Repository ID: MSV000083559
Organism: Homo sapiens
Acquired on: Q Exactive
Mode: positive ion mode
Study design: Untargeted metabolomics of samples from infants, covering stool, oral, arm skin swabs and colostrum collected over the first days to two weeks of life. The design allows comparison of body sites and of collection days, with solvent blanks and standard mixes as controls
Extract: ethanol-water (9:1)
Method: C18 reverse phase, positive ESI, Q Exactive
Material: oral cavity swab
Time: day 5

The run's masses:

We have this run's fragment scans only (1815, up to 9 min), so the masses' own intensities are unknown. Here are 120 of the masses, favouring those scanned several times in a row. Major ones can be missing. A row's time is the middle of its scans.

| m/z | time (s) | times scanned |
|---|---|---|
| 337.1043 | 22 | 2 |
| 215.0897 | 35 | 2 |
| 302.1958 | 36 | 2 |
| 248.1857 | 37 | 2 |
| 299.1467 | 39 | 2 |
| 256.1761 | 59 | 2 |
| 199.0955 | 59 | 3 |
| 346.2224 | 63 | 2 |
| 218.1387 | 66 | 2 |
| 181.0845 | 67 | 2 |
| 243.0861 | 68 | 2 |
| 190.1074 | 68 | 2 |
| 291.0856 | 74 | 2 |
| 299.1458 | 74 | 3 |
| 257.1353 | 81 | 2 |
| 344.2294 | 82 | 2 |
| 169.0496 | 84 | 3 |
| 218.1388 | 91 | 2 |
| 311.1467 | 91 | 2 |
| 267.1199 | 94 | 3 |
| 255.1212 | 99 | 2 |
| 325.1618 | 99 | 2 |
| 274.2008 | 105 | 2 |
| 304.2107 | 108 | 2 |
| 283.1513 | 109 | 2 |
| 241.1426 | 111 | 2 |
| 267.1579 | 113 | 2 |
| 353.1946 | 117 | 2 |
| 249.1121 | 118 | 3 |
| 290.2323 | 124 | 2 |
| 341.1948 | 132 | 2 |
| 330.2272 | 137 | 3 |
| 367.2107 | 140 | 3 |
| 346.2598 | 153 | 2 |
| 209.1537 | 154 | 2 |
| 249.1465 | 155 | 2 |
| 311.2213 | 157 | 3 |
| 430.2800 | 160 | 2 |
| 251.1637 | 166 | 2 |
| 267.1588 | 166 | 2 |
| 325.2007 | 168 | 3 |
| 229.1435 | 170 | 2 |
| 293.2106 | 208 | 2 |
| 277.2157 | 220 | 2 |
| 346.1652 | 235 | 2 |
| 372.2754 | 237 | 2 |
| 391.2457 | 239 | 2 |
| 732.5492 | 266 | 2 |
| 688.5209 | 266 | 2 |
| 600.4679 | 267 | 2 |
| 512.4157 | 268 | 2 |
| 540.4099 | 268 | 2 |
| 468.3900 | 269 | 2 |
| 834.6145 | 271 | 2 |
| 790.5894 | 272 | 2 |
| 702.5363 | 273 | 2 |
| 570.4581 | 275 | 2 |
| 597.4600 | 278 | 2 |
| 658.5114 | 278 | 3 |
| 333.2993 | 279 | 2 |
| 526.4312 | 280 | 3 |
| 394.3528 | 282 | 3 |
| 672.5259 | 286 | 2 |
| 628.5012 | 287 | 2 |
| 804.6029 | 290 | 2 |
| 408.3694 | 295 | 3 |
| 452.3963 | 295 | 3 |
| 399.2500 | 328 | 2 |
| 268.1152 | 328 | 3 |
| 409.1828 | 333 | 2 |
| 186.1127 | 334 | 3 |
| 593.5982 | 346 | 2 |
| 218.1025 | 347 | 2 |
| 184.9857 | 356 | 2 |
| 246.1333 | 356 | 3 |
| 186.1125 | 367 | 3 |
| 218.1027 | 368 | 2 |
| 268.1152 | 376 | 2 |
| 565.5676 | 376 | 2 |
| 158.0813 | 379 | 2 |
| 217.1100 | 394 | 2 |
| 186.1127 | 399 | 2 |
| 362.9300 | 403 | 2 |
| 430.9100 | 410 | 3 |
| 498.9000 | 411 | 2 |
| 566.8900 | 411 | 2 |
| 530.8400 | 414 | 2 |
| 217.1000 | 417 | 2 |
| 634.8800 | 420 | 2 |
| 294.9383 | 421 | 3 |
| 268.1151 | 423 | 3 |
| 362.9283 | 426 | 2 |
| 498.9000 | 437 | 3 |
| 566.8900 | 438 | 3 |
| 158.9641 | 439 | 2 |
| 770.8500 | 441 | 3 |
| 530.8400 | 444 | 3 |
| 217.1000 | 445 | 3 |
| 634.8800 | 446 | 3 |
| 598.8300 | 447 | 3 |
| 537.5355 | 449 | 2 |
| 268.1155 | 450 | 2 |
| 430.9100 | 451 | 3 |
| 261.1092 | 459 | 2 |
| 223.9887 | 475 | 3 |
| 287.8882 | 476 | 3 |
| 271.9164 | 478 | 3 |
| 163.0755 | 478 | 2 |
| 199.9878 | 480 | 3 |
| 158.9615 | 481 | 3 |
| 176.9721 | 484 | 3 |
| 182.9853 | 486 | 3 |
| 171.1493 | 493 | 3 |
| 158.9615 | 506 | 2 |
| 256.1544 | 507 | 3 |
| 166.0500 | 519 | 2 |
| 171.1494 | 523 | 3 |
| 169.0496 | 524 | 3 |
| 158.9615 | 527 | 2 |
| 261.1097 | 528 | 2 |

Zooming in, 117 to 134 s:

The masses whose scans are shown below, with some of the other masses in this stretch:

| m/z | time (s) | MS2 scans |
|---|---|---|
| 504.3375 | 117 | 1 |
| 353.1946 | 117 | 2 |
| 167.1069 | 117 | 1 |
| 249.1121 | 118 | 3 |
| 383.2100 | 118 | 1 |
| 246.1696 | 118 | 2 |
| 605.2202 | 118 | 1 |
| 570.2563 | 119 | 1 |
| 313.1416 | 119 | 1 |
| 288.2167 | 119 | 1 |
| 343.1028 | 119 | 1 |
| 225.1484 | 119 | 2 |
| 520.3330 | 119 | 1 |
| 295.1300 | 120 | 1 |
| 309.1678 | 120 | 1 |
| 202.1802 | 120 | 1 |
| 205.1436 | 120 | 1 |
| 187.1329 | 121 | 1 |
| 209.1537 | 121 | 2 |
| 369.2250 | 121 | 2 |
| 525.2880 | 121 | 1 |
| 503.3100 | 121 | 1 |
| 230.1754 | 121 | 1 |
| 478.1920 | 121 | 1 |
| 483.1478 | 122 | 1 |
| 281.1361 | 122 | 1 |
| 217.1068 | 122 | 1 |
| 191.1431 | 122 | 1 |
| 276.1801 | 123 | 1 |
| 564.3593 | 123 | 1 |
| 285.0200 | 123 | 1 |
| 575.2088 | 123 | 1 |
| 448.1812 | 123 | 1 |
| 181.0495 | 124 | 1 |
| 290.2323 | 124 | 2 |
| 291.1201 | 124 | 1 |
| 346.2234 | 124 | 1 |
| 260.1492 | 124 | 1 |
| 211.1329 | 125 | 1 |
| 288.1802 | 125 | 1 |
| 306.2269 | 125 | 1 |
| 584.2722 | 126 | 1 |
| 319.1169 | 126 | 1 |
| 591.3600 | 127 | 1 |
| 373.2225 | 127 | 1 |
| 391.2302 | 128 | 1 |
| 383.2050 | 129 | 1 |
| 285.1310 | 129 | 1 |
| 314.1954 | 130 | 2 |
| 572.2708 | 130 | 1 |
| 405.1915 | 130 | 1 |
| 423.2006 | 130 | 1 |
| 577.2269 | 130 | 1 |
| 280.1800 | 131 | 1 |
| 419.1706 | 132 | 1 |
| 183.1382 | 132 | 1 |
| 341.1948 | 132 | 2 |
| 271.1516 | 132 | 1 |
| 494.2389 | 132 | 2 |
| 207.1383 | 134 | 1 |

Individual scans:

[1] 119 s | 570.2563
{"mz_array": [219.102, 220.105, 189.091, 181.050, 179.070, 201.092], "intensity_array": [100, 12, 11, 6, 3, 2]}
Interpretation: Tentatively 5'-Methoxyisolariciresinol 3alpha-O-beta-glucopyranoside, COc1cc2c(cc1O)C(c1cc(OC)c(O)c(OC)c1)C(COC1OC(CO)C(O)C(O)C1O)C(CO)C2 or a related isomer (C27H36O12, [M+NH4]+). Likely class: Lignan glycosides.
Ranked candidates for C27H36O12 [M+NH4]+:
18% 5'-Methoxyisolariciresinol 3alpha-O-beta-glucopyranoside, COc1cc2c(cc1O)C(c1cc(OC)c(O)c(OC)c1)C(COC1OC(CO)C(O)C(O)C1O)C(CO)C2
13% Lyoniside, COc1cc(C2c3c(cc(OC)c(O)c3OC)CC(CO)C2COC2OCC(O)C(O)C2O)cc(OC)c1O
69% something else
Peak assignments:
181.050 C9H9O4+
189.091 C12H13O2+
219.102 C13H15O3+

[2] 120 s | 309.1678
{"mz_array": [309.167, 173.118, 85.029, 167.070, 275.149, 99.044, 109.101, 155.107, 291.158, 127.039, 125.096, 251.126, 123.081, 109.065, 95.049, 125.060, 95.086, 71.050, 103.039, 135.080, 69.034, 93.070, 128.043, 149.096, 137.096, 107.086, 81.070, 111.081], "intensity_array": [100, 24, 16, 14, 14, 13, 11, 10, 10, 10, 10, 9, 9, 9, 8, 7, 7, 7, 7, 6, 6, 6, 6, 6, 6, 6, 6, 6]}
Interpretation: Tentative composition C15H26NaO5+.
Peak assignments:
69.034 C4H5O+
71.050 C4H7O+
81.070 C6H9+
85.029 C4H5O2+
93.070 C7H9+
95.049 C6H7O+
95.086 C7H11+
99.044 C5H7O2+
103.039 C4H7O3+
107.086 C8H11+
109.065 C7H9O+
109.101 C8H13+
111.081 C7H11O+
123.081 C8H11O+
125.060 C7H9O2+
125.096 C8H13O+
127.039 C6H7O3+
135.080 C9H11O+
137.096 C9H13O+
149.096 C10H13O+
155.107 C9H15O2+
167.070 C9H11O3+
173.118 C9H17O3+
251.126 C12H20NaO4+
291.158 C15H24NaO4+
309.167 C15H26NaO5+ (precursor)

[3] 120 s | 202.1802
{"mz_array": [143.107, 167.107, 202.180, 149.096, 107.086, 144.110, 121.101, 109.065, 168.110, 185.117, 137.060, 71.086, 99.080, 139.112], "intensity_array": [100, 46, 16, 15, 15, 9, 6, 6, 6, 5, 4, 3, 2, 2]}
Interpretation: [M]+ of C11H24NO2, probably Hexanoylcholine, CCCCCC(=O)OCC[N+](C)(C)C. Likely class: Organonitrogen compounds.
Ranked candidates for C11H24NO2 [M]+:
72% Hexanoylcholine, CCCCCC(=O)OCC[N+](C)(C)C
28% something else
Peak assignments:
107.086 C8H11+
109.065 C7H9O+
121.101 C9H13+
143.107 C8H15O2+ from *CCOC(=O)CCCCC
202.180 C11H24NO2+ (precursor)

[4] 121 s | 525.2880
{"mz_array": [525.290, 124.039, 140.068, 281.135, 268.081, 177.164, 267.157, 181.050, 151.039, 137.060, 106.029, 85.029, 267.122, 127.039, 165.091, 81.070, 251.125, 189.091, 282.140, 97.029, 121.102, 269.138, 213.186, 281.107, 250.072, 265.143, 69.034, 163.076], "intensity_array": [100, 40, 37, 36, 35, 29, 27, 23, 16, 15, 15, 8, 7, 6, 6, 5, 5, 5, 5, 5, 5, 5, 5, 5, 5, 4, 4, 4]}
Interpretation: Tentative composition C24H45O12+. A better scan would help confirm this.

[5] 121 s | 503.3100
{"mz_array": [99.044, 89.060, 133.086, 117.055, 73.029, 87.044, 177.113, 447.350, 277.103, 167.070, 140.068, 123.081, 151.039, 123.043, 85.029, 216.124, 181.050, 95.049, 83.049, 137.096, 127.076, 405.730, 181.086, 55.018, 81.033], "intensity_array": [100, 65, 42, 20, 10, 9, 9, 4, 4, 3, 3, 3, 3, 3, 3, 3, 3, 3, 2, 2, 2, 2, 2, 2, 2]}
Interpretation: [M+H]+ of C22H46O12, probably undecaethylene glycol, OCCOCCOCCOCCOCCOCCOCCOCCOCCOCCOCCO. Likely class: Organooxygen compounds.
Ranked candidates for C22H46O12 [M+H]+:
87% undecaethylene glycol, OCCOCCOCCOCCOCCOCCOCCOCCOCCOCCOCCO
13% something else
Peak assignments:
73.029 C3H5O2+
87.044 C4H7O2+
89.060 C4H9O2+ from *CCOCCO
99.044 C5H7O2+
117.055 C5H9O3+
133.086 C6H13O3+ from *CCOCCOCCO
177.113 C8H17O4+ from *CCOCCOCCOCCO

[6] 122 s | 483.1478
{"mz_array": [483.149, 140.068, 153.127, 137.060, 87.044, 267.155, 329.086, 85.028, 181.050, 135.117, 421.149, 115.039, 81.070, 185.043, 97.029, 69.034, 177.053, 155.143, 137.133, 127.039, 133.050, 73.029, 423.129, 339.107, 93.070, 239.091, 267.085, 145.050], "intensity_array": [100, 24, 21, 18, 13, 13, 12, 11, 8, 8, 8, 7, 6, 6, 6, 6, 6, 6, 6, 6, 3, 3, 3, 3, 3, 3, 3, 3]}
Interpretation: C20H28NaO12+; most likely C20H28O12 as [M+Na]+. No structure assigned.
Ranked candidates for C20H28O12 [M+Na]+:
8% COc1cc(CO)ccc1OC1OC(COC(=O)CC(C)(O)CC(=O)O)C(O)C(O)C1O (in silico)
5% COc1ccc(OC2OC(COC(=O)CC(C)(O)CC(=O)O)C(O)C(O)C2O)cc1OC
87% something else
Peak assignments:
69.034 C4H5O+
73.029 C3H5O2+
81.070 C6H9+
85.028 C4H5O2+
87.044 C4H7O2+
93.070 C7H9+
97.029 C5H5O2+
115.039 C5H7O3+
127.039 C6H7O3+
133.050 C5H9O4+
135.117 C10H15+
137.060 C8H9O2+
137.133 C10H17+
145.050 C6H9O4+
153.127 C10H17O+
155.143 C10H19O+
177.053 C8H10NaO3+
181.050 C9H9O4+
185.043 C6H10NaO5+
267.155 C13H24NaO4+
421.149 C19H26NaO9+
483.149 C20H28NaO12+ (precursor)

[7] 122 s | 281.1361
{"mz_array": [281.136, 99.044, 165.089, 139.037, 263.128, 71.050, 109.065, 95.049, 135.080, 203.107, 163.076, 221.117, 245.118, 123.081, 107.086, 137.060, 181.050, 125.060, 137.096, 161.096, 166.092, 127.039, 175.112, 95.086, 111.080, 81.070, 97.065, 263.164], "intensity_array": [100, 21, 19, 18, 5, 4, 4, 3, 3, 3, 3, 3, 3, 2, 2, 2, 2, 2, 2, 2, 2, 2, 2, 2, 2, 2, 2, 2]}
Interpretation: C13H22NaO5+; most likely C13H22O5 as [M+Na]+. No structure assigned.
Peak assignments:
71.050 C4H7O+
81.070 C6H9+
95.049 C6H7O+
95.086 C7H11+
97.065 C6H9O+
99.044 C5H7O2+
107.086 C8H11+
109.065 C7H9O+
111.080 C7H11O+
123.081 C8H11O+
125.060 C7H9O2+
127.039 C6H7O3+
135.080 C9H11O+
137.060 C8H9O2+
137.096 C9H13O+
139.037 C5H8NaO3+
161.096 C11H13O+
163.076 C10H11O2+
165.089 C8H14NaO2+
175.112 C12H15O+
203.107 C13H15O2+
221.117 C13H17O3+
281.136 C13H22NaO5+ (precursor)

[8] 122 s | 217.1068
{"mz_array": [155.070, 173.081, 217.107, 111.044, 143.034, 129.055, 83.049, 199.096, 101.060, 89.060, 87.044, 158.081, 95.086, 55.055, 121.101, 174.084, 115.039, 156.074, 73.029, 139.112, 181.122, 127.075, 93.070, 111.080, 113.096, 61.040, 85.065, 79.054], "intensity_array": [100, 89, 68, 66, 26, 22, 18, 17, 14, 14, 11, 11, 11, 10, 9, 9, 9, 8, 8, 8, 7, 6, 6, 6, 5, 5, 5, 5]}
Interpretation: [M+H]+ of C10H16O5; best candidate, uncertain: Lactone G (AA-DEG), O=C1CCCCC(=O)OCCOCCO1.
Ranked candidates for C10H16O5 [M+H]+:
60% Lactone G (AA-DEG), O=C1CCCCC(=O)OCCOCCO1
40% something else
Peak assignments:
55.055 C4H7+
73.029 C3H5O2+
79.054 C6H7+
83.049 C5H7O+
85.065 C5H9O+
87.044 C4H7O2+
89.060 C4H9O2+
93.070 C7H9+
95.086 C7H11+
101.060 C5H9O2+
111.044 C6H7O2+
111.080 C7H11O+
113.096 C7H13O+
115.039 C5H7O3+
121.101 C9H13+
127.075 C7H11O2+
129.055 C6H9O3+
139.112 C9H15O+
143.034 C6H7O4+
155.070 C8H11O3+
173.081 C8H13O4+
199.096 C10H15O4+
217.107 C10H17O5+ (precursor)

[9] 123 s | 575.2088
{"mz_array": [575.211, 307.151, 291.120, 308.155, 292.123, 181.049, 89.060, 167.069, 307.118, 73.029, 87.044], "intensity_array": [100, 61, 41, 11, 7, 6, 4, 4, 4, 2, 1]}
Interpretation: Elutes with scan 1, and the two masses fit one molecule, C27H36O12, as [M+NH4]+ there and [M+Na]+ here. From this scan alone: Tentatively Lyoniside, COc1cc(C2c3c(cc(OC)c(O)c3OC)CC(CO)C2COC2OCC(O)C(O)C2O)cc(OC)c1O or a related isomer (C27H36O12, [M+Na]+).
Ranked candidates for C27H36O12 [M+Na]+:
18% Lyoniside, COc1cc(C2c3c(cc(OC)c(O)c3OC)CC(CO)C2COC2OCC(O)C(O)C2O)cc(OC)c1O
5% COc1cc(C2c3c(cc(OC)c(OC4OCC(O)C(O)C4O)c3OC)CC(CO)C2CO)cc(OC)c1O
77% something else
Peak assignments:
89.060 C4H9O2+
181.049 C9H9O4+
291.120 C14H20NaO5+
307.118 C16H19O6+
307.151 C15H24NaO5+
575.211 C27H36NaO12+ (precursor)

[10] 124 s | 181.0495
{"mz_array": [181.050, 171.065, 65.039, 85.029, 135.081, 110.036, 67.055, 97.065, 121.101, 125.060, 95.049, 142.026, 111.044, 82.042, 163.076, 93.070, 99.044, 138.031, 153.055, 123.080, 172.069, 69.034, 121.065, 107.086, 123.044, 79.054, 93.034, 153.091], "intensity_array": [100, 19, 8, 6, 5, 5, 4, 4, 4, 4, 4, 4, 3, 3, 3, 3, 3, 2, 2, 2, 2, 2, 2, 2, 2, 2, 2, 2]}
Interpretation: The ion is C9H9O4+. May be an in-source fragment.
Peak assignments:
65.039 C5H5+
67.055 C5H7+
69.034 C4H5O+
79.054 C6H7+
85.029 C4H5O2+
93.034 C6H5O+
93.070 C7H9+
95.049 C6H7O+
97.065 C6H9O+
99.044 C5H7O2+
110.036 C6H6O2+•
111.044 C6H7O2+
123.044 C7H7O2+
125.060 C7H9O2+
138.031 C7H6O3+•
142.026 C6H6O4+•
153.055 C8H9O3+
181.050 C9H9O4+ (precursor)

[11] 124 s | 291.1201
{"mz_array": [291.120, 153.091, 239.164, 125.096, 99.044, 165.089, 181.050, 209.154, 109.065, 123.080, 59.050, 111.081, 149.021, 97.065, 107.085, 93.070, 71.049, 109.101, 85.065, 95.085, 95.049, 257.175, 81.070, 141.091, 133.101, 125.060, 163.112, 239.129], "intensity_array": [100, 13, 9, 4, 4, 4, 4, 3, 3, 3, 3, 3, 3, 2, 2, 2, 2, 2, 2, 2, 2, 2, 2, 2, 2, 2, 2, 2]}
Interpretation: Tentative composition C14H20NaO5+. May be an in-source fragment.
Peak assignments:
59.050 C3H7O+
71.049 C4H7O+
81.070 C6H9+
85.065 C5H9O+
93.070 C7H9+
95.049 C6H7O+
95.085 C7H11+
97.065 C6H9O+
99.044 C5H7O2+
107.085 C8H11+
109.065 C7H9O+
109.101 C8H13+
111.081 C7H11O+
123.080 C8H11O+
125.060 C7H9O2+
125.096 C8H13O+
133.101 C10H13+
141.091 C8H13O2+
149.021 C6H6NaO3+
153.091 C9H13O2+
163.112 C11H15O+
165.089 C8H14NaO2+
181.050 C9H9O4+
239.129 C13H19O4+
291.120 C14H20NaO5+ (precursor)

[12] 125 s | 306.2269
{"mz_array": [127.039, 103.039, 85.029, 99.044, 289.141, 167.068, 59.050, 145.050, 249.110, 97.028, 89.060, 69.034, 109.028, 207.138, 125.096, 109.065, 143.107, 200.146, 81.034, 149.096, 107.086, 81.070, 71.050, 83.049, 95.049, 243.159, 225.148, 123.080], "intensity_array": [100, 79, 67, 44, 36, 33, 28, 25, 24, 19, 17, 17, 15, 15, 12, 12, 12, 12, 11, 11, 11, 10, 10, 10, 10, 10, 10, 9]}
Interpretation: Tentative composition C15H32NO5+. A better scan would help confirm this.
Peak assignments:
59.050 C3H7O+
69.034 C4H5O+
71.050 C4H7O+
81.034 C5H5O+
81.070 C6H9+
83.049 C5H7O+
85.029 C4H5O2+
89.060 C4H9O2+
95.049 C6H7O+
97.028 C5H5O2+
99.044 C5H7O2+
103.039 C4H7O3+
107.086 C8H11+
109.028 C6H5O2+
109.065 C7H9O+
123.080 C8H11O+
125.096 C8H13O+
127.039 C6H7O3+
143.107 C8H15O2+
145.050 C6H9O4+
149.096 C10H13O+
207.138 C13H19O2+
225.148 C13H21O3+
243.159 C13H23O4+

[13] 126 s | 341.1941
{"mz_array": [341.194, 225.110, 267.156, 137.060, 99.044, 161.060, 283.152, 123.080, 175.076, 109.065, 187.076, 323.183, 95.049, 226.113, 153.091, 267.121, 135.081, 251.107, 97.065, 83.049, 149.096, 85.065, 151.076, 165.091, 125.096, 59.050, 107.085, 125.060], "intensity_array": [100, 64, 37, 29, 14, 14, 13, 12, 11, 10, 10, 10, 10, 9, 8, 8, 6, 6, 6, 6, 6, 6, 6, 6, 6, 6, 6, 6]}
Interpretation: Tentative composition C18H29O6+. A better scan would help confirm this.

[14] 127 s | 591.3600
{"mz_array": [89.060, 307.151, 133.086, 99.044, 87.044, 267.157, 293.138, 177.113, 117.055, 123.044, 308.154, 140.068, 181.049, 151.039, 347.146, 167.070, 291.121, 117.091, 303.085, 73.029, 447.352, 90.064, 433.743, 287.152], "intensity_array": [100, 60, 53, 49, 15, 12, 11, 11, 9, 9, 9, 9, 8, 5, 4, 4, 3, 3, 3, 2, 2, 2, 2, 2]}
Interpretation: Tentatively HO-PEG13-OH, OCCOCCOCCOCCOCCOCCOCCOCCOCCOCCOCCOCCOCCO or a related isomer (C26H54O14, [M+H]+).
Ranked candidates for C26H54O14 [M+H]+:
42% HO-PEG13-OH, OCCOCCOCCOCCOCCOCCOCCOCCOCCOCCOCCOCCOCCO
58% something else
Peak assignments:
87.044 C4H7O2+
89.060 C4H9O2+
99.044 C5H7O2+
117.055 C5H9O3+
123.044 C7H7O2+
133.086 C6H13O3+
151.039 C8H7O3+
177.113 C8H17O4+
181.049 C9H9O4+
293.138 C16H21O5+

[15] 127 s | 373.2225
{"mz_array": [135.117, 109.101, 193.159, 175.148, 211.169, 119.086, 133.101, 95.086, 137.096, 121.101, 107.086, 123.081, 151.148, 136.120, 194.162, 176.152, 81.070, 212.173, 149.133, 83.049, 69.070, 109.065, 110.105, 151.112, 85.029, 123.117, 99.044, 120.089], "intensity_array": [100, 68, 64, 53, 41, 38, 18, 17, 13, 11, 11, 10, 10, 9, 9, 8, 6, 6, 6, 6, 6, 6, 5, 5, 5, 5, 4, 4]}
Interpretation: C19H33O7+; most likely C19H32O7 as [M+H]+. No structure assigned.
Ranked candidates for C19H32O7 [M+H]+:
12% CC1=CC(=O)CC(C)(C)C1CCC(C)OC1OC(CO)C(O)C(O)C1O
88% something else
Peak assignments:
69.070 C5H9+
81.070 C6H9+
83.049 C5H7O+
85.029 C4H5O2+
95.086 C7H11+
99.044 C5H7O2+
107.086 C8H11+
109.065 C7H9O+
109.101 C8H13+
119.086 C9H11+
121.101 C9H13+
123.081 C8H11O+
123.117 C9H15+
133.101 C10H13+
135.117 C10H15+
137.096 C9H13O+
149.133 C11H17+
151.112 C10H15O+
151.148 C11H19+
175.148 C13H19+
193.159 C13H21O+
211.169 C13H23O2+

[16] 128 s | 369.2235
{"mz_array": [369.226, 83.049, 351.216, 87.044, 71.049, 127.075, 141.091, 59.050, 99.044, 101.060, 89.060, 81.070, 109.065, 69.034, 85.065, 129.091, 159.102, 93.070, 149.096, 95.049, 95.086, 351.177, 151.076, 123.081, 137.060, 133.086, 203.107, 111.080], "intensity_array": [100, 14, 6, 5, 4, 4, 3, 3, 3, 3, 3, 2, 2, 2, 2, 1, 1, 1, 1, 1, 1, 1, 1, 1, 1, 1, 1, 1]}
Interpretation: C18H34NaO6+; most likely C18H34O6 as [M+Na]+. No structure assigned. A better scan would help confirm this.
Ranked candidates for C18H34O6 [M+Na]+:
10% Phloionic acid, O=C(O)CCCCCCCC(O)C(O)CCCCCCCC(=O)O
90% something else
Peak assignments:
59.050 C3H7O+
69.034 C4H5O+
71.049 C4H7O+
81.070 C6H9+
83.049 C5H7O+
85.065 C5H9O+
87.044 C4H7O2+
89.060 C4H9O2+
93.070 C7H9+
95.049 C6H7O+
95.086 C7H11+
99.044 C5H7O2+
101.060 C5H9O2+
109.065 C7H9O+
111.080 C7H11O+
123.081 C8H11O+
127.075 C7H11O2+
129.091 C7H13O2+
133.086 C6H13O3+
137.060 C8H9O2+
141.091 C8H13O2+
149.096 C10H13O+
151.076 C9H11O2+
159.102 C8H15O3+
351.216 C18H32NaO5+
369.226 C18H34NaO6+ (precursor)

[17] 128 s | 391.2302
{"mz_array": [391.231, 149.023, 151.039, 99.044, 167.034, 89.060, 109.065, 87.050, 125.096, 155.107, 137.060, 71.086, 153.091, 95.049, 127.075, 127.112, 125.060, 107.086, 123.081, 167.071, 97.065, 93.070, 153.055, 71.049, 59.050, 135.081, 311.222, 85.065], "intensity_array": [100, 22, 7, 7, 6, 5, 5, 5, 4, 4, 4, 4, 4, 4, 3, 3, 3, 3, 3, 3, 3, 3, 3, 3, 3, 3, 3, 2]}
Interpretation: Tentative composition C15H31N6O6+. The call may need more than this one scan.
Ranked candidates for C15H30N6O6 [M+H]+:
23% Hexa(methoxymethyl)melamine, COCN(COC)c1nc(N(COC)COC)nc(N(COC)COC)n1
77% something else
Peak assignments:
59.050 C3H7O+
71.049 C4H7O+
71.086 C5H11+
85.065 C5H9O+
89.060 C4H9O2+
93.070 C7H9+
95.049 C6H7O+
97.065 C6H9O+
99.044 C5H7O2+
107.086 C8H11+
109.065 C7H9O+
123.081 C8H11O+
125.060 C7H9O2+
125.096 C8H13O+
127.075 C7H11O2+
127.112 C8H15O+
135.081 C9H11O+
137.060 C8H9O2+
149.023 C8H5O3+
151.039 C8H7O3+
153.055 C8H9O3+
153.091 C9H13O2+
155.107 C9H15O2+
167.034 C8H7O4+
167.071 C9H11O3+
391.231 C15H31N6O6+ (precursor)

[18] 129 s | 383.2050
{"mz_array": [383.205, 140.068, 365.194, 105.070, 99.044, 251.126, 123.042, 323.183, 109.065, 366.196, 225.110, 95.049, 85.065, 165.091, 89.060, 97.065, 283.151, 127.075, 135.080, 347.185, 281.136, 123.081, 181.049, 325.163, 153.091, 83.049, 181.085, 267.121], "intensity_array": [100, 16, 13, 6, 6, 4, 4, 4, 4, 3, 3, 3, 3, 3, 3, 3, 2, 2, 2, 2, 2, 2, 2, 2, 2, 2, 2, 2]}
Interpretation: Tentative composition C18H32NaO7+.
Peak assignments:
83.049 C5H7O+
85.065 C5H9O+
89.060 C4H9O2+
95.049 C6H7O+
97.065 C6H9O+
99.044 C5H7O2+
105.070 C8H9+
109.065 C7H9O+
123.042 C5H8NaO2+
123.081 C8H11O+
127.075 C7H11O2+
135.080 C9H11O+
153.091 C9H13O2+
165.091 C10H13O2+
181.049 C9H9O4+
181.085 C8H14NaO3+
225.110 C10H18NaO4+
251.126 C12H20NaO4+
267.121 C12H20NaO5+
281.136 C13H22NaO5+
283.151 C13H24NaO5+
323.183 C16H28NaO5+
365.194 C18H30NaO6+
383.205 C18H32NaO7+ (precursor)

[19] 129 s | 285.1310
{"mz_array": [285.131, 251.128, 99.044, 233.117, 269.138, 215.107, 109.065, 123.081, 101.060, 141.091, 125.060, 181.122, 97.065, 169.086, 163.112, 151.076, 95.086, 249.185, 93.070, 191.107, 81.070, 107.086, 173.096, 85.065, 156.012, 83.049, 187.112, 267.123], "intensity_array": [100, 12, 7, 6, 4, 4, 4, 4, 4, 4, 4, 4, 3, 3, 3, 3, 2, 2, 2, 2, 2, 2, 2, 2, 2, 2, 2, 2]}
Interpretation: The ion is C12H22NaO6+. This ion alone may not settle the call.
Peak assignments:
81.070 C6H9+
83.049 C5H7O+
85.065 C5H9O+
93.070 C7H9+
95.086 C7H11+
97.065 C6H9O+
99.044 C5H7O2+
101.060 C5H9O2+
107.086 C8H11+
109.065 C7H9O+
123.081 C8H11O+
125.060 C7H9O2+
141.091 C8H13O2+
151.076 C9H11O2+
163.112 C11H15O+
169.086 C9H13O3+
181.122 C11H17O2+
191.107 C12H15O2+
285.131 C12H22NaO6+ (precursor)

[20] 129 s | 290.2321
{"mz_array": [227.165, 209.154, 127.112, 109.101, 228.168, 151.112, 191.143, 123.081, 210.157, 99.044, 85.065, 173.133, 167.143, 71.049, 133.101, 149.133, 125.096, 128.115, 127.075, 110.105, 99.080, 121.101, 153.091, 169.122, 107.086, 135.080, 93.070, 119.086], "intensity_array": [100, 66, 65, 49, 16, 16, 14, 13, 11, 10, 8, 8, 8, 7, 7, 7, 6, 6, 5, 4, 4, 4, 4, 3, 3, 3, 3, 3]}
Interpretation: C15H32NO4+; most likely C15H28O4 as [M+NH4]+. No structure assigned.
Peak assignments:
71.049 C4H7O+
85.065 C5H9O+
99.044 C5H7O2+
109.101 C8H13+
123.081 C8H11O+
125.096 C8H13O+
127.075 C7H11O2+
127.112 C8H15O+
133.101 C10H13+
149.133 C11H17+
151.112 C10H15O+
173.133 C13H17+
191.143 C13H19O+
209.154 C13H21O2+
227.165 C13H23O3+

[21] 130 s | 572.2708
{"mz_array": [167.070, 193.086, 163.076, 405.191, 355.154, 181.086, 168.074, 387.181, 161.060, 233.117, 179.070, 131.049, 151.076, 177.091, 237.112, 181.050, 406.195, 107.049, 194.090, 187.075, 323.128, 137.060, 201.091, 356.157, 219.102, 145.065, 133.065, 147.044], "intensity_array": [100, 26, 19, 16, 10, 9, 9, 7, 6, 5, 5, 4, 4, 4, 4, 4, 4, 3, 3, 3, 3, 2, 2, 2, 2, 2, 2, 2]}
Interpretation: Tentatively Ssioriside, COc1cc(CC(CO)C(COC2OCC(O)C(O)C2O)Cc2cc(OC)c(O)c(OC)c2)cc(OC)c1O or a related isomer (C27H38O12, [M+NH4]+). Likely class: Lignan glycosides.
Peak assignments:
131.049 C9H7O+
161.060 C10H9O2+
163.076 C10H11O2+
167.070 C9H11O3+
179.070 C10H11O3+
181.086 C10H13O3+
193.086 C11H13O3+
233.117 C14H17O3+
405.191 C22H29O7+

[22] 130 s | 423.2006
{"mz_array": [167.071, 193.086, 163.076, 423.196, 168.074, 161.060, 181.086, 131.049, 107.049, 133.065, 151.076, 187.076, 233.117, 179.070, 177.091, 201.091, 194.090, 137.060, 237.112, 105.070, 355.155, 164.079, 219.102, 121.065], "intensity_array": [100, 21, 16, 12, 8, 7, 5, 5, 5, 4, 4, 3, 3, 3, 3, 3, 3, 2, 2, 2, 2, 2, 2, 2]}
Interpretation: [M+H]+ of C22H30O8; best candidate, uncertain: 5,5'-Dimethoxysecoisolariciresinol, COc1cc(CC(CO)C(CO)Cc2cc(OC)c(O)c(OC)c2)cc(OC)c1O. Likely class: Dibenzylbutane lignans.
Ranked candidates for C22H30O8 [M+H]+:
56% 5,5'-Dimethoxysecoisolariciresinol, COc1cc(CC(CO)C(CO)Cc2cc(OC)c(O)c(OC)c2)cc(OC)c1O
4% COc1cc(CC(O)C(O)CC(O)CCc2cc(OC)c(O)c(OC)c2)ccc1O
40% something else
Peak assignments:
107.049 C7H7O+
131.049 C9H7O+
133.065 C9H9O+
161.060 C10H9O2+
163.076 C10H11O2+
167.071 C9H11O3+
181.086 C10H13O3+
193.086 C11H13O3+

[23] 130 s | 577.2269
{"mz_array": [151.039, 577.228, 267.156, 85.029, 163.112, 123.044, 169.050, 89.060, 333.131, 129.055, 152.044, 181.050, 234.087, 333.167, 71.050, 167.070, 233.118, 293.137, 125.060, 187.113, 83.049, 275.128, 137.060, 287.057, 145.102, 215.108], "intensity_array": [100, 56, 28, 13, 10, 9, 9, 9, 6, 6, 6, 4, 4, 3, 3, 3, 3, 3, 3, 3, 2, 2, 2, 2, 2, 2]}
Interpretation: Appears at about the same time as scan 21, and the two masses fit one molecule, C27H38O12, as [M+NH4]+ there and [M+Na]+ here. The ion is then C27H38NaO12+.
Ranked candidates for C27H38O12 [M+Na]+:
34% Ssioriside, COc1cc(CC(CO)C(COC2OCC(O)C(O)C2O)Cc2cc(OC)c(O)c(OC)c2)cc(OC)c1O
66% something else
Peak assignments:
85.029 C4H5O2+
89.060 C4H9O2+
123.044 C7H7O2+
129.055 C6H9O3+
151.039 C8H7O3+
163.112 C11H15O+
169.050 C8H9O4+
267.156 C13H24NaO4+
333.131 C16H22NaO6+
577.228 C27H38NaO12+ (precursor)

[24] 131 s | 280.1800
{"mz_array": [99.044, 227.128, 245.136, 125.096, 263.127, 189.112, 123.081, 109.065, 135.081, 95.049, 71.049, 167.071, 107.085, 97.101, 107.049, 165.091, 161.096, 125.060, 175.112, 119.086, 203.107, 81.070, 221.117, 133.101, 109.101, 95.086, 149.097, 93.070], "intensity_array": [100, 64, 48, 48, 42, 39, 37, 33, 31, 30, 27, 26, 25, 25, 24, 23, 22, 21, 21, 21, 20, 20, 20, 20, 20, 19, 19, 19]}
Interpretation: Fragments with one fitting formula: 133.101 C10H13+, 119.086 C9H11+, 109.101 C8H13+, 107.085 C8H11+, 97.101 C7H13+, 95.086 C7H11+, 93.070 C7H9+, 81.070 C6H9+, 71.049 C4H7O+. No formula scored well. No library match.

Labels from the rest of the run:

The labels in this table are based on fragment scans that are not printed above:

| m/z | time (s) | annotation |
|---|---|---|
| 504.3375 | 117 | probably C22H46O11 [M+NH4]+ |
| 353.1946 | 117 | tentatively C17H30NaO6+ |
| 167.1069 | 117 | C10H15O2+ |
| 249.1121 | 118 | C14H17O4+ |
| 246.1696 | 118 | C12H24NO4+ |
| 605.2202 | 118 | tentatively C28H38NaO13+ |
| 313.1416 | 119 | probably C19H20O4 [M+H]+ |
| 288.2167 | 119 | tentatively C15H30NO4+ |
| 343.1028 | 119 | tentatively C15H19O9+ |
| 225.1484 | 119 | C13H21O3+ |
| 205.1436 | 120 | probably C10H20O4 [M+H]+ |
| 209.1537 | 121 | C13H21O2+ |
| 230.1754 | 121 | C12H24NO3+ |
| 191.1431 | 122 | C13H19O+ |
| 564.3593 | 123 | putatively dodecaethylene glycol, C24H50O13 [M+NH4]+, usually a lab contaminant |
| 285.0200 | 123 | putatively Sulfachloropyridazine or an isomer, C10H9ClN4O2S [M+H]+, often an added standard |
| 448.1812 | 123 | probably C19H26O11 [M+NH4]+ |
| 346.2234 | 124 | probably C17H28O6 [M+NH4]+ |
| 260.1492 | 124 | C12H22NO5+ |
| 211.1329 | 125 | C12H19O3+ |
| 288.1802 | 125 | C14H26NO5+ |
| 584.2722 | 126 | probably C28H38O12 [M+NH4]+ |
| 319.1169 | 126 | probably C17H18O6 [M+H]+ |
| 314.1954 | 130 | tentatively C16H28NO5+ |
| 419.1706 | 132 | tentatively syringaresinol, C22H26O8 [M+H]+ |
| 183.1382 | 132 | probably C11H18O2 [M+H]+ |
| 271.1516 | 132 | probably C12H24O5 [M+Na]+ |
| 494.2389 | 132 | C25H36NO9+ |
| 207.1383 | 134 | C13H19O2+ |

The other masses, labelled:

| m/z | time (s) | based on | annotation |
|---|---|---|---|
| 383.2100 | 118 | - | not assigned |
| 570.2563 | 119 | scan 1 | tentatively 5'-Methoxyisolariciresinol 3alpha-O-beta-glucopyranoside or an isomer, C27H36O12 [M+NH4]+ |
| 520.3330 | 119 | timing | probably [M+NH4]+ of the molecule that gives 503.3100 (likely undecaethylene glycol), usually a lab contaminant |
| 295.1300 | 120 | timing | probably [M+H-H2O]+ of the molecule that gives 313.1416 (C19H20O4) |
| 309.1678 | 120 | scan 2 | tentatively C15H26NaO5+ |
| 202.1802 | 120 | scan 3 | likely Hexanoylcholine, C11H24NO2 [M]+ |
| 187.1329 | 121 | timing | probably [M+H-H2O]+ of the molecule that gives 205.1436 (C10H20O4) |
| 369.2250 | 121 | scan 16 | probably C18H34O6 [M+Na]+ |
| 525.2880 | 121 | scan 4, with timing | tentatively C24H45O12+, though it may just be [M+Na]+ of the molecule that gives 503.3100 (likely undecaethylene glycol), usually a lab contaminant |
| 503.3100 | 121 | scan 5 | likely undecaethylene glycol, C22H46O12 [M+H]+, usually a lab contaminant |
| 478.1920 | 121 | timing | probably [M+NH4]+ of the molecule that gives 483.1478 (C20H28O12) |
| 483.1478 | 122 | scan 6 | probably C20H28O12 [M+Na]+ |
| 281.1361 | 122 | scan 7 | probably C13H22O5 [M+Na]+ |
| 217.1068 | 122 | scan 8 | tentatively Lactone G (AA-DEG), C10H16O5 [M+H]+, usually a lab contaminant |
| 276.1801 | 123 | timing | probably [M+NH4]+ of the molecule that gives 281.1361 (C13H22O5) |
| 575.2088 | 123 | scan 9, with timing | tentatively Lyoniside or an isomer, C27H36O12 [M+Na]+, though it may just be [M+Na]+ of the molecule that gives 570.2563 (C27H36O12) |
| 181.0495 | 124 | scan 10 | C9H9O4+ |
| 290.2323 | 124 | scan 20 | probably C15H28O4 [M+NH4]+ |
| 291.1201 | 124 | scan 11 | tentatively C14H20NaO5+ |
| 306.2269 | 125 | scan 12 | tentatively C15H32NO5+ |
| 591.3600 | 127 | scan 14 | tentatively HO-PEG13-OH or an isomer, C26H54O14 [M+H]+, usually a lab contaminant |
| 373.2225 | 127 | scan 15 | probably C19H32O7 [M+H]+ |
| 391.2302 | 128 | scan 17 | tentatively C15H31N6O6+ |
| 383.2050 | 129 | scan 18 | tentatively C18H32NaO7+ |
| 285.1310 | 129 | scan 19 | probably C12H22NaO6+ |
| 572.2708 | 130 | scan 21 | tentatively Ssioriside or an isomer, C27H38O12 [M+NH4]+ |
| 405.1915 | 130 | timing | probably [M+H-H2O]+ of the molecule that gives 423.2006 (tentatively 5,5'-Dimethoxysecoisolariciresinol) |
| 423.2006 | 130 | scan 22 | tentatively 5,5'-Dimethoxysecoisolariciresinol, C22H30O8 [M+H]+ |
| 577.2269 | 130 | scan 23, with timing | probably [M+Na]+ of the molecule that gives 572.2708 (tentatively Ssioriside or an isomer) |
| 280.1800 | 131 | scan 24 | not assigned |
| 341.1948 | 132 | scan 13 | tentatively C18H29O6+ |

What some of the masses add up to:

- At 119 s, 2 masses probably come from one molecule, C19H20O4: 313.1416 [M+H]+ and 295.1300 [M+H-H2O]+.
- At 120 s, 2 masses probably come from one molecule, C10H20O4: 205.1436 [M+H]+ and 187.1329 [M+H-H2O]+.
- At 121 s, 2 masses probably come from one molecule, likely undecaethylene glycol (C22H46O12), usually a lab contaminant: 503.3100 [M+H]+ and 520.3330 [M+NH4]+.
- At 122 s, 2 masses probably come from one molecule, C20H28O12: 483.1478 [M+Na]+ and 478.1920 [M+NH4]+.
- At 122 s, 2 masses probably come from one molecule, C13H22O5: 281.1361 [M+Na]+ and 276.1801 [M+NH4]+.
- At 130 s, 2 masses probably come from one molecule, tentatively Ssioriside or an isomer (C27H38O12): 572.2708 [M+NH4]+ and 577.2269 [M+Na]+.
- At 130 s, 2 masses probably come from one molecule, tentatively 5,5'-Dimethoxysecoisolariciresinol (C22H30O8): 423.2006 [M+H]+ and 405.1915 [M+H-H2O]+.